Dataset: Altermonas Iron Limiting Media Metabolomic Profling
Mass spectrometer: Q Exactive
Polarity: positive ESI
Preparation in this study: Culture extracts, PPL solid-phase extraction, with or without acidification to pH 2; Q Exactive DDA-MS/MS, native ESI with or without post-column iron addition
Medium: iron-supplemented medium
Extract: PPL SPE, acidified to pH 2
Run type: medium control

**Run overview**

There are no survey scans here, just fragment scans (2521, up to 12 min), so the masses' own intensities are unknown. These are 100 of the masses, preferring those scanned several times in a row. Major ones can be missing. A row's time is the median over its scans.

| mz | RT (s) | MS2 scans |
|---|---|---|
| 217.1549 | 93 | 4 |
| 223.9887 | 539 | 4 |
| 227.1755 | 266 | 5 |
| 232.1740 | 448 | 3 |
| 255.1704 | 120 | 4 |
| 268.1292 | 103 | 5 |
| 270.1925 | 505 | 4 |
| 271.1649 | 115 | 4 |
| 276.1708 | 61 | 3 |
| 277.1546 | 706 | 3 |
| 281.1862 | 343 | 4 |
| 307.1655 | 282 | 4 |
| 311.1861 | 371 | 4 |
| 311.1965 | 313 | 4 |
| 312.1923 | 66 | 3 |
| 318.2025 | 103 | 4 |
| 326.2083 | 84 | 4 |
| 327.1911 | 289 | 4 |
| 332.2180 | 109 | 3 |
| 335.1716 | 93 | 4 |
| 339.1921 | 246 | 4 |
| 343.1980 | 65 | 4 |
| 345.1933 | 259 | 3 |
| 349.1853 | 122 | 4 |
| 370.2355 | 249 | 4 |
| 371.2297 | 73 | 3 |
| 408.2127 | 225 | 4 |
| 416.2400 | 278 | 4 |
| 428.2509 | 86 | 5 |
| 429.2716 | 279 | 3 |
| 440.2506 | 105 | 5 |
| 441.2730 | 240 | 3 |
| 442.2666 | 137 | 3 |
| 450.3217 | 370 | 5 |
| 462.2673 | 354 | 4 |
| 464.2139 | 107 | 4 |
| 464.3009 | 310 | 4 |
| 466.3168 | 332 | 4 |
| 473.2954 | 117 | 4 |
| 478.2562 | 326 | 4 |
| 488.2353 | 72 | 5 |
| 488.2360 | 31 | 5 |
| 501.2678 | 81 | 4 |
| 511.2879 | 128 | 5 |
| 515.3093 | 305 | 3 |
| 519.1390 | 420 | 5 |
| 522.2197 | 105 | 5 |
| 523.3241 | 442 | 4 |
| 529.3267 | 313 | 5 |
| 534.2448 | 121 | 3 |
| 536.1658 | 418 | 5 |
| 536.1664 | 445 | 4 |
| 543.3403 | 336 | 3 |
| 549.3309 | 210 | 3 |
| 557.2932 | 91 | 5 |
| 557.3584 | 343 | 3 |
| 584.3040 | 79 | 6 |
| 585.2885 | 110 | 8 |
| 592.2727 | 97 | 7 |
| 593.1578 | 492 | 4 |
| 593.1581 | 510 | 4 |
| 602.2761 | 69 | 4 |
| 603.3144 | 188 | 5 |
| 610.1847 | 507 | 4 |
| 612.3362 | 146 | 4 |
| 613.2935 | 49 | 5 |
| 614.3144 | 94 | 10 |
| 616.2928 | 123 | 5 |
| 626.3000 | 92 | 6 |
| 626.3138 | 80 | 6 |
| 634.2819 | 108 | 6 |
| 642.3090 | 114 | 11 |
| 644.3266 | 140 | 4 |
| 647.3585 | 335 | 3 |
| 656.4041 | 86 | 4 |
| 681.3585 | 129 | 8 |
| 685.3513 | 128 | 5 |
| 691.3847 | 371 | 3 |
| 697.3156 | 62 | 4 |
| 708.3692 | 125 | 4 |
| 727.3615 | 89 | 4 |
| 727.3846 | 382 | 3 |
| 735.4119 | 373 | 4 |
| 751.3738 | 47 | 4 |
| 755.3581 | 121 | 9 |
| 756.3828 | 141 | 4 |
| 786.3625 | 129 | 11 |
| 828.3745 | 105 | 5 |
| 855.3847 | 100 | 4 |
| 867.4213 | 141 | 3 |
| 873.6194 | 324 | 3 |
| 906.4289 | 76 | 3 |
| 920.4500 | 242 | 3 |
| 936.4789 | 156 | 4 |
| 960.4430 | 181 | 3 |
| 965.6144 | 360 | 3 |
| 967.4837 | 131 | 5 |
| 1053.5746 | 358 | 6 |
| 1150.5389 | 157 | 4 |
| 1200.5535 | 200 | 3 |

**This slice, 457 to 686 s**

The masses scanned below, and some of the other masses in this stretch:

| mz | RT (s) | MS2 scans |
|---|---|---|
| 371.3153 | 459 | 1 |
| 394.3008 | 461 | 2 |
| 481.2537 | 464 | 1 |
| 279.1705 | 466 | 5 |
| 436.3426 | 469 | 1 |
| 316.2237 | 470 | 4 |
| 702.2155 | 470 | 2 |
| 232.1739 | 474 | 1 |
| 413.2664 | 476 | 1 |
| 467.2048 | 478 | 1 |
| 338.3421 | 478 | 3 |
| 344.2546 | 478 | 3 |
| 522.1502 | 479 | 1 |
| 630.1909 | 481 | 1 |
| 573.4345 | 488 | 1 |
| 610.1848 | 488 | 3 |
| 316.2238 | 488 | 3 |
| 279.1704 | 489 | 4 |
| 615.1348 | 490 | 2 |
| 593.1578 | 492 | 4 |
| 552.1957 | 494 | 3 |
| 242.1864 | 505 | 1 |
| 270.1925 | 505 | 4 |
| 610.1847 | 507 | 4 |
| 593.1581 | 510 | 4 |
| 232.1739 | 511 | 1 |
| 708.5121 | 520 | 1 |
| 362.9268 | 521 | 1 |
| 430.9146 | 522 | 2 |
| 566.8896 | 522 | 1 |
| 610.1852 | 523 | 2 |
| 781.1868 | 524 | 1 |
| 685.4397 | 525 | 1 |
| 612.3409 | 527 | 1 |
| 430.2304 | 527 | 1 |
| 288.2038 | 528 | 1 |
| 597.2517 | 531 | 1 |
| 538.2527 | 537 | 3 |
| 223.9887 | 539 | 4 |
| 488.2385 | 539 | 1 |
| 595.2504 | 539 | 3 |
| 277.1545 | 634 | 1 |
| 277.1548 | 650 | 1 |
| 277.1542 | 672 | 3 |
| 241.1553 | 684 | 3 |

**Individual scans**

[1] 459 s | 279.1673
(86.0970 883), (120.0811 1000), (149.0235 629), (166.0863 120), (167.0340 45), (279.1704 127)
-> Small ions: 86.0970 C5H12N+. Commonly read as 86.0970 (leucine or isoleucine immonium), though other structures fit. Formula: undetermined. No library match.

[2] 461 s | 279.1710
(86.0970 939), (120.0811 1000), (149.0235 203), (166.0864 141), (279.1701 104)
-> Likely H-Leu-Phe-OH, CC(C)CC(N)C(=O)NC(Cc1ccccc1)C(=O)O or a close isomer (C15H22N2O3, [M+H]+). Class: Carboxylic acids and derivatives.
Candidates for C15H22N2O3 [M+H]+, with the chance of each:
H-Leu-Phe-OH, CC(C)CC(N)C(=O)NC(Cc1ccccc1)C(=O)O (31%)
H-Ile-Phe, CCC(C)C(N)C(=O)NC(Cc1ccccc1)C(=O)O (6%)
other (63%)

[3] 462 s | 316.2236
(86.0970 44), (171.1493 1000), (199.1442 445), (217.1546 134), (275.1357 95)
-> Assigned ions: 217.1546 C10H21N2O3+, 199.1442 C10H19N2O2+, 171.1493 C9H19N2O+, 86.0970 C5H12N+. [M+H]+ of C15H29N3O4; a weak lead is CC(C)C(N)C(=O)NC(C(=O)NC(C(=O)O)C(C)C)C(C)C or something close to it.
Candidates for C15H29N3O4 [M+H]+, with the chance of each:
CC(C)C(N)C(=O)NC(C(=O)NC(C(=O)O)C(C)C)C(C)C (42%)
other (58%)

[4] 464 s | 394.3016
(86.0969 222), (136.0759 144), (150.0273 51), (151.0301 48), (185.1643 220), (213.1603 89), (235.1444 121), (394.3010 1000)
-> Small ions: 136.0759 C8H10NO+, 86.0969 C5H12N+. Commonly read as 136.0759 (tyrosine immonium), 86.0969 (leucine or isoleucine immonium), though other structures fit. Formula: undetermined. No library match.

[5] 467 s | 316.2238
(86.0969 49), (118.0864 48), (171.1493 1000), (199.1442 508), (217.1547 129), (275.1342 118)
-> Assigned product ions: 217.1547 C10H21N2O3+, 199.1442 C10H19N2O2+, 171.1493 C9H19N2O+. [M+H]+ of C15H29N3O4; a weak lead is CC(C)C(N)C(=O)NC(C(=O)NC(C(=O)O)C(C)C)C(C)C or something close to it.
Candidates for C15H29N3O4 [M+H]+, with the chance of each:
CC(C)C(N)C(=O)NC(C(=O)NC(C(=O)O)C(C)C)C(C)C (42%)
other (58%)

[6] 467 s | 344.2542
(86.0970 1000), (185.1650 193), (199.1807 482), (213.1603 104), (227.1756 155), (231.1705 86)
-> [M+H]+ of C17H33N3O4; a weak lead is Val-Leu-Ile, CCC(C)C(NC(=O)C(CC(C)C)NC(=O)C(N)C(C)C)C(=O)O or something close to it. Class: Polypeptides.

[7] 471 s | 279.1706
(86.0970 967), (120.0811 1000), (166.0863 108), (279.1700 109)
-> Likely H-Leu-Phe-OH, CC(C)CC(N)C(=O)NC(Cc1ccccc1)C(=O)O or a close isomer (C15H22N2O3, [M+H]+). Class: Carboxylic acids and derivatives.
Candidates for C15H22N2O3 [M+H]+, with the chance of each:
H-Leu-Phe-OH, CC(C)CC(N)C(=O)NC(Cc1ccccc1)C(=O)O (31%)
H-Ile-Phe, CCC(C)C(N)C(=O)NC(Cc1ccccc1)C(=O)O (6%)
other (63%)

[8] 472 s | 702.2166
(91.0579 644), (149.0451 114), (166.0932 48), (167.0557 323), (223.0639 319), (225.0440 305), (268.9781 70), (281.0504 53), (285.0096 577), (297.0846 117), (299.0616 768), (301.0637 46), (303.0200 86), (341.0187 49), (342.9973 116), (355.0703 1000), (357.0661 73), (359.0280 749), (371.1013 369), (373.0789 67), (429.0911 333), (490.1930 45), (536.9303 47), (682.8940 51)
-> Likely siloxane background ion.

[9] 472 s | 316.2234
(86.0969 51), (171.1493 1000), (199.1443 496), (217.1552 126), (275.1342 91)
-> [M+H]+ of C15H29N3O4; a weak lead is CC(C)C(N)C(=O)NC(C(=O)NC(C(=O)O)C(C)C)C(C)C or something close to it.
Candidates for C15H29N3O4 [M+H]+, with the chance of each:
CC(C)C(N)C(=O)NC(C(=O)NC(C(=O)O)C(C)C)C(C)C (42%)
other (58%)

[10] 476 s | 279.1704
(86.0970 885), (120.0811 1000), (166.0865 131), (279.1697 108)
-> Assigned product ions: 120.0811 C8H10N+, 86.0970 C5H12N+. Likely H-Leu-Phe-OH, CC(C)CC(N)C(=O)NC(Cc1ccccc1)C(=O)O or a close isomer (C15H22N2O3, [M+H]+). Class: Carboxylic acids and derivatives.
Candidates for C15H22N2O3 [M+H]+, with the chance of each:
H-Leu-Phe-OH, CC(C)CC(N)C(=O)NC(Cc1ccccc1)C(=O)O (31%)
H-Ile-Phe, CCC(C)C(N)C(=O)NC(Cc1ccccc1)C(=O)O (6%)
other (63%)

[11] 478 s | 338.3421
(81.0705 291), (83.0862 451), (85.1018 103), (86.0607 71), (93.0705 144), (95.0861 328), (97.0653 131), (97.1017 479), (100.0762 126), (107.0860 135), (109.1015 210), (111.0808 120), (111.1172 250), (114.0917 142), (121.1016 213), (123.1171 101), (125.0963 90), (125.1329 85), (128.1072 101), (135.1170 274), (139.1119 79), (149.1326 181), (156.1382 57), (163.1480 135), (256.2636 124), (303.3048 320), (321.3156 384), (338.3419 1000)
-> Mass differences fit NH3 to 321.3156, H2O + NH3 to 303.3048. C22H44NO+; most likely C22H43NO as [M+H]+. No structure assigned. Class: Fatty Acyls.

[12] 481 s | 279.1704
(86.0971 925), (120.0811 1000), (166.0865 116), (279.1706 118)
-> Likely H-Leu-Phe-OH, CC(C)CC(N)C(=O)NC(Cc1ccccc1)C(=O)O or a close isomer (C15H22N2O3, [M+H]+). Class: Carboxylic acids and derivatives.
Candidates for C15H22N2O3 [M+H]+, with the chance of each:
H-Leu-Phe-OH, CC(C)CC(N)C(=O)NC(Cc1ccccc1)C(=O)O (31%)
H-Ile-Phe, CCC(C)C(N)C(=O)NC(Cc1ccccc1)C(=O)O (6%)
other (63%)

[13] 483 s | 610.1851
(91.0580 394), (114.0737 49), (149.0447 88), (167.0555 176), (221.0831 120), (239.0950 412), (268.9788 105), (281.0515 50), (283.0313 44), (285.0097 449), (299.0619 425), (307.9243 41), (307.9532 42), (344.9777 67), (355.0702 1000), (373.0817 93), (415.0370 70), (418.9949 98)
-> Likely siloxane background ion.

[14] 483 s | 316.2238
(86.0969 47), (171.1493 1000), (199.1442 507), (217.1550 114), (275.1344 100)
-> [M+H]+ of C15H29N3O4; a weak lead is CC(C)C(N)C(=O)NC(C(=O)NC(C(=O)O)C(C)C)C(C)C or something close to it.
Candidates for C15H29N3O4 [M+H]+, with the chance of each:
CC(C)C(N)C(=O)NC(C(=O)NC(C(=O)O)C(C)C)C(C)C (42%)
other (58%)

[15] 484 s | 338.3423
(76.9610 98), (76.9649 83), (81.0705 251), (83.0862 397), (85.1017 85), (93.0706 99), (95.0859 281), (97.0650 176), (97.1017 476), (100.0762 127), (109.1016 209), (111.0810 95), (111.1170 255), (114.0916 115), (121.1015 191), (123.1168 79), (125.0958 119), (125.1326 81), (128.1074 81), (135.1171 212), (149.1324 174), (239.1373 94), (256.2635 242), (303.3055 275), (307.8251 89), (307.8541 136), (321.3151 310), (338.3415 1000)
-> Mass differences fit NH3 to 321.3151, H2O + NH3 to 303.3055. C22H44NO+; most likely C22H43NO as [M+H]+. No structure assigned. Class: Fatty Acyls.

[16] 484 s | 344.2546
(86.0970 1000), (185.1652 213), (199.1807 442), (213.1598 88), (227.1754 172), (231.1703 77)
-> [M+H]+ of C17H33N3O4; a weak lead is Val-Leu-Ile, CCC(C)C(NC(=O)C(CC(C)C)NC(=O)C(N)C(C)C)C(=O)O or something close to it. Class: Polypeptides.

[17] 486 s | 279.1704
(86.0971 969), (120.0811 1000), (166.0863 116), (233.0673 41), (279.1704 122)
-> Fragment formulas: 166.0863 C9H12NO2+, 120.0811 C8H10N+, 86.0971 C5H12N+. Likely H-Leu-Phe-OH, CC(C)CC(N)C(=O)NC(Cc1ccccc1)C(=O)O or a close isomer (C15H22N2O3, [M+H]+). Class: Carboxylic acids and derivatives.
Candidates for C15H22N2O3 [M+H]+, with the chance of each:
H-Leu-Phe-OH, CC(C)CC(N)C(=O)NC(Cc1ccccc1)C(=O)O (31%)
H-Ile-Phe, CCC(C)C(N)C(=O)NC(Cc1ccccc1)C(=O)O (6%)
other (63%)

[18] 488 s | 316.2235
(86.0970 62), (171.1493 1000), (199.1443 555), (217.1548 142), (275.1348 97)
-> Assigned product ions: 199.1443 C10H19N2O2+, 171.1493 C9H19N2O+. [M+H]+ of C15H29N3O4; a weak lead is CC(C)C(N)C(=O)NC(C(=O)NC(C(=O)O)C(C)C)C(C)C or something close to it.
Candidates for C15H29N3O4 [M+H]+, with the chance of each:
CC(C)C(N)C(=O)NC(C(=O)NC(C(=O)O)C(C)C)C(C)C (42%)
other (58%)

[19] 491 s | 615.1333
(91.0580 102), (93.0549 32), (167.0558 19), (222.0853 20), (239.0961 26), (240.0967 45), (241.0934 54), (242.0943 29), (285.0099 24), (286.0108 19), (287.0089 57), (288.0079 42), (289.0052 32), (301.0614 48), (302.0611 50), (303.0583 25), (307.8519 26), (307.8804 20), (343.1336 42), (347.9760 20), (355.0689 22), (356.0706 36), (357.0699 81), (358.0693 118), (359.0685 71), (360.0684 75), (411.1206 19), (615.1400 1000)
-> Small ions: 93.0549 C3H9O3+. Formula: undetermined. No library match.

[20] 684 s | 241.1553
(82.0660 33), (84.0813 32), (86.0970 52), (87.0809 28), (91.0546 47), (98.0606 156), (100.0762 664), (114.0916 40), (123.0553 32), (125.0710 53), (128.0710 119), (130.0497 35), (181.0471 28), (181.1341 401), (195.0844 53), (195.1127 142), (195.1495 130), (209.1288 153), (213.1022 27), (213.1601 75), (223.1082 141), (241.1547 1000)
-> Mass differences fit CH4O to 209.1288, CH2O2 to 195.1495, C2H6O to 195.1127, C2H4O2 to 181.1341. Fragments: 209.1288 C11H17N2O2+, 181.1341 C10H17N2O+, 100.0762 C5H10NO+, 98.0606 C5H8NO+. C12H21N2O3+; most likely C12H20N2O3 as [M+H]+. No structure assigned. Class: Carboxylic acids and derivatives.
Candidates for C12H20N2O3 [M+H]+, with the chance of each:
Gallaecimonamide B, COC12CCCN1C(=O)C(CC(C)C)NC2=O (21%)
Methylcordysinin A, COC1CCC2C(=O)NC(CC(C)C)C(=O)N12 (13%)
other (66%)

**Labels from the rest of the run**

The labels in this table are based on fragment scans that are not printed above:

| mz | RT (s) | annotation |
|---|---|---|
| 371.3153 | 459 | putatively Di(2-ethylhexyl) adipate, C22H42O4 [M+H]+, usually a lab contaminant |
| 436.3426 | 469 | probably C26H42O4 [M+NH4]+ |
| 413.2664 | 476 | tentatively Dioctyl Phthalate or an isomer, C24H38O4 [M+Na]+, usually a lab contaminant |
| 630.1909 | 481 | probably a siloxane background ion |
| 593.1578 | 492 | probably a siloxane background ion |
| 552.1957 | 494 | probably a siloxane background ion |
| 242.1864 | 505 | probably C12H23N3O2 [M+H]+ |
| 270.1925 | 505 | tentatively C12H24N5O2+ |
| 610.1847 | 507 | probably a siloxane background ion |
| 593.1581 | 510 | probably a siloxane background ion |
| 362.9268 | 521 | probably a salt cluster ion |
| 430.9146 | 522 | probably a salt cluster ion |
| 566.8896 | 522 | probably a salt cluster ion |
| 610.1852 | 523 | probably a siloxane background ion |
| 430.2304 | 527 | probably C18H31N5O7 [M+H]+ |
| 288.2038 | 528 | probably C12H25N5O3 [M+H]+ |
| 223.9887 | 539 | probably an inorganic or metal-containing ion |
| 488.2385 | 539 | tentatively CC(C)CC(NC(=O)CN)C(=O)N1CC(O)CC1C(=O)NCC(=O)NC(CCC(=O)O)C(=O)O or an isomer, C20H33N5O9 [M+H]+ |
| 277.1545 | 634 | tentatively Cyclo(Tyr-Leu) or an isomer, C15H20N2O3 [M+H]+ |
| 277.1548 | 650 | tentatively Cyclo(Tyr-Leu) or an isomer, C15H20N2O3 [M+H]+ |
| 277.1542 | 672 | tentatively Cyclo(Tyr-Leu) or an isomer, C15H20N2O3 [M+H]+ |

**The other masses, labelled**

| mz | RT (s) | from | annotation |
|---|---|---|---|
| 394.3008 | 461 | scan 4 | unknown |
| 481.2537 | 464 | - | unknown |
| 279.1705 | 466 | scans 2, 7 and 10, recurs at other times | likely H-Leu-Phe-OH or an isomer, C15H22N2O3 [M+H]+ (perhaps background, or a peak's tail) |
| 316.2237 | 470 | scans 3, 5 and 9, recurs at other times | tentatively CC(C)C(N)C(=O)NC(C(=O)NC(C(=O)O)C(C)C)C(C)C or an isomer, C15H29N3O4 [M+H]+ (perhaps background, or a peak's tail) |
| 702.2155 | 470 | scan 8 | probably a siloxane background ion |
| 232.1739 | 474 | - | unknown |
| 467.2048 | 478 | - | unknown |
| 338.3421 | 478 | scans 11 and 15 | probably C22H43NO [M+H]+ |
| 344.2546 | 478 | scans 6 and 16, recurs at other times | tentatively Val-Leu-Ile or an isomer, C17H33N3O4 [M+H]+ (perhaps background, or a peak's tail) |
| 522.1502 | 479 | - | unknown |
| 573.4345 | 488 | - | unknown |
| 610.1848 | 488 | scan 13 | probably a siloxane background ion |
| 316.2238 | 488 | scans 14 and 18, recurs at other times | tentatively CC(C)C(N)C(=O)NC(C(=O)NC(C(=O)O)C(C)C)C(C)C or an isomer, C15H29N3O4 [M+H]+ (perhaps background, or a peak's tail) |
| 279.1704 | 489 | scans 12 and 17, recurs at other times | likely H-Leu-Phe-OH or an isomer, C15H22N2O3 [M+H]+ (perhaps background, or a peak's tail) |
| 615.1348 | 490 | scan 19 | unknown |
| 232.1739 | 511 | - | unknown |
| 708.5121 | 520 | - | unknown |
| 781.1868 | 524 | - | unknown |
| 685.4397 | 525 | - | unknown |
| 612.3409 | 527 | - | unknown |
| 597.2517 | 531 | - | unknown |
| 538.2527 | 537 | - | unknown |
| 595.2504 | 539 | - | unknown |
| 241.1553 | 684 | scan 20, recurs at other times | probably C12H20N2O3 [M+H]+ (perhaps background, or a peak's tail) |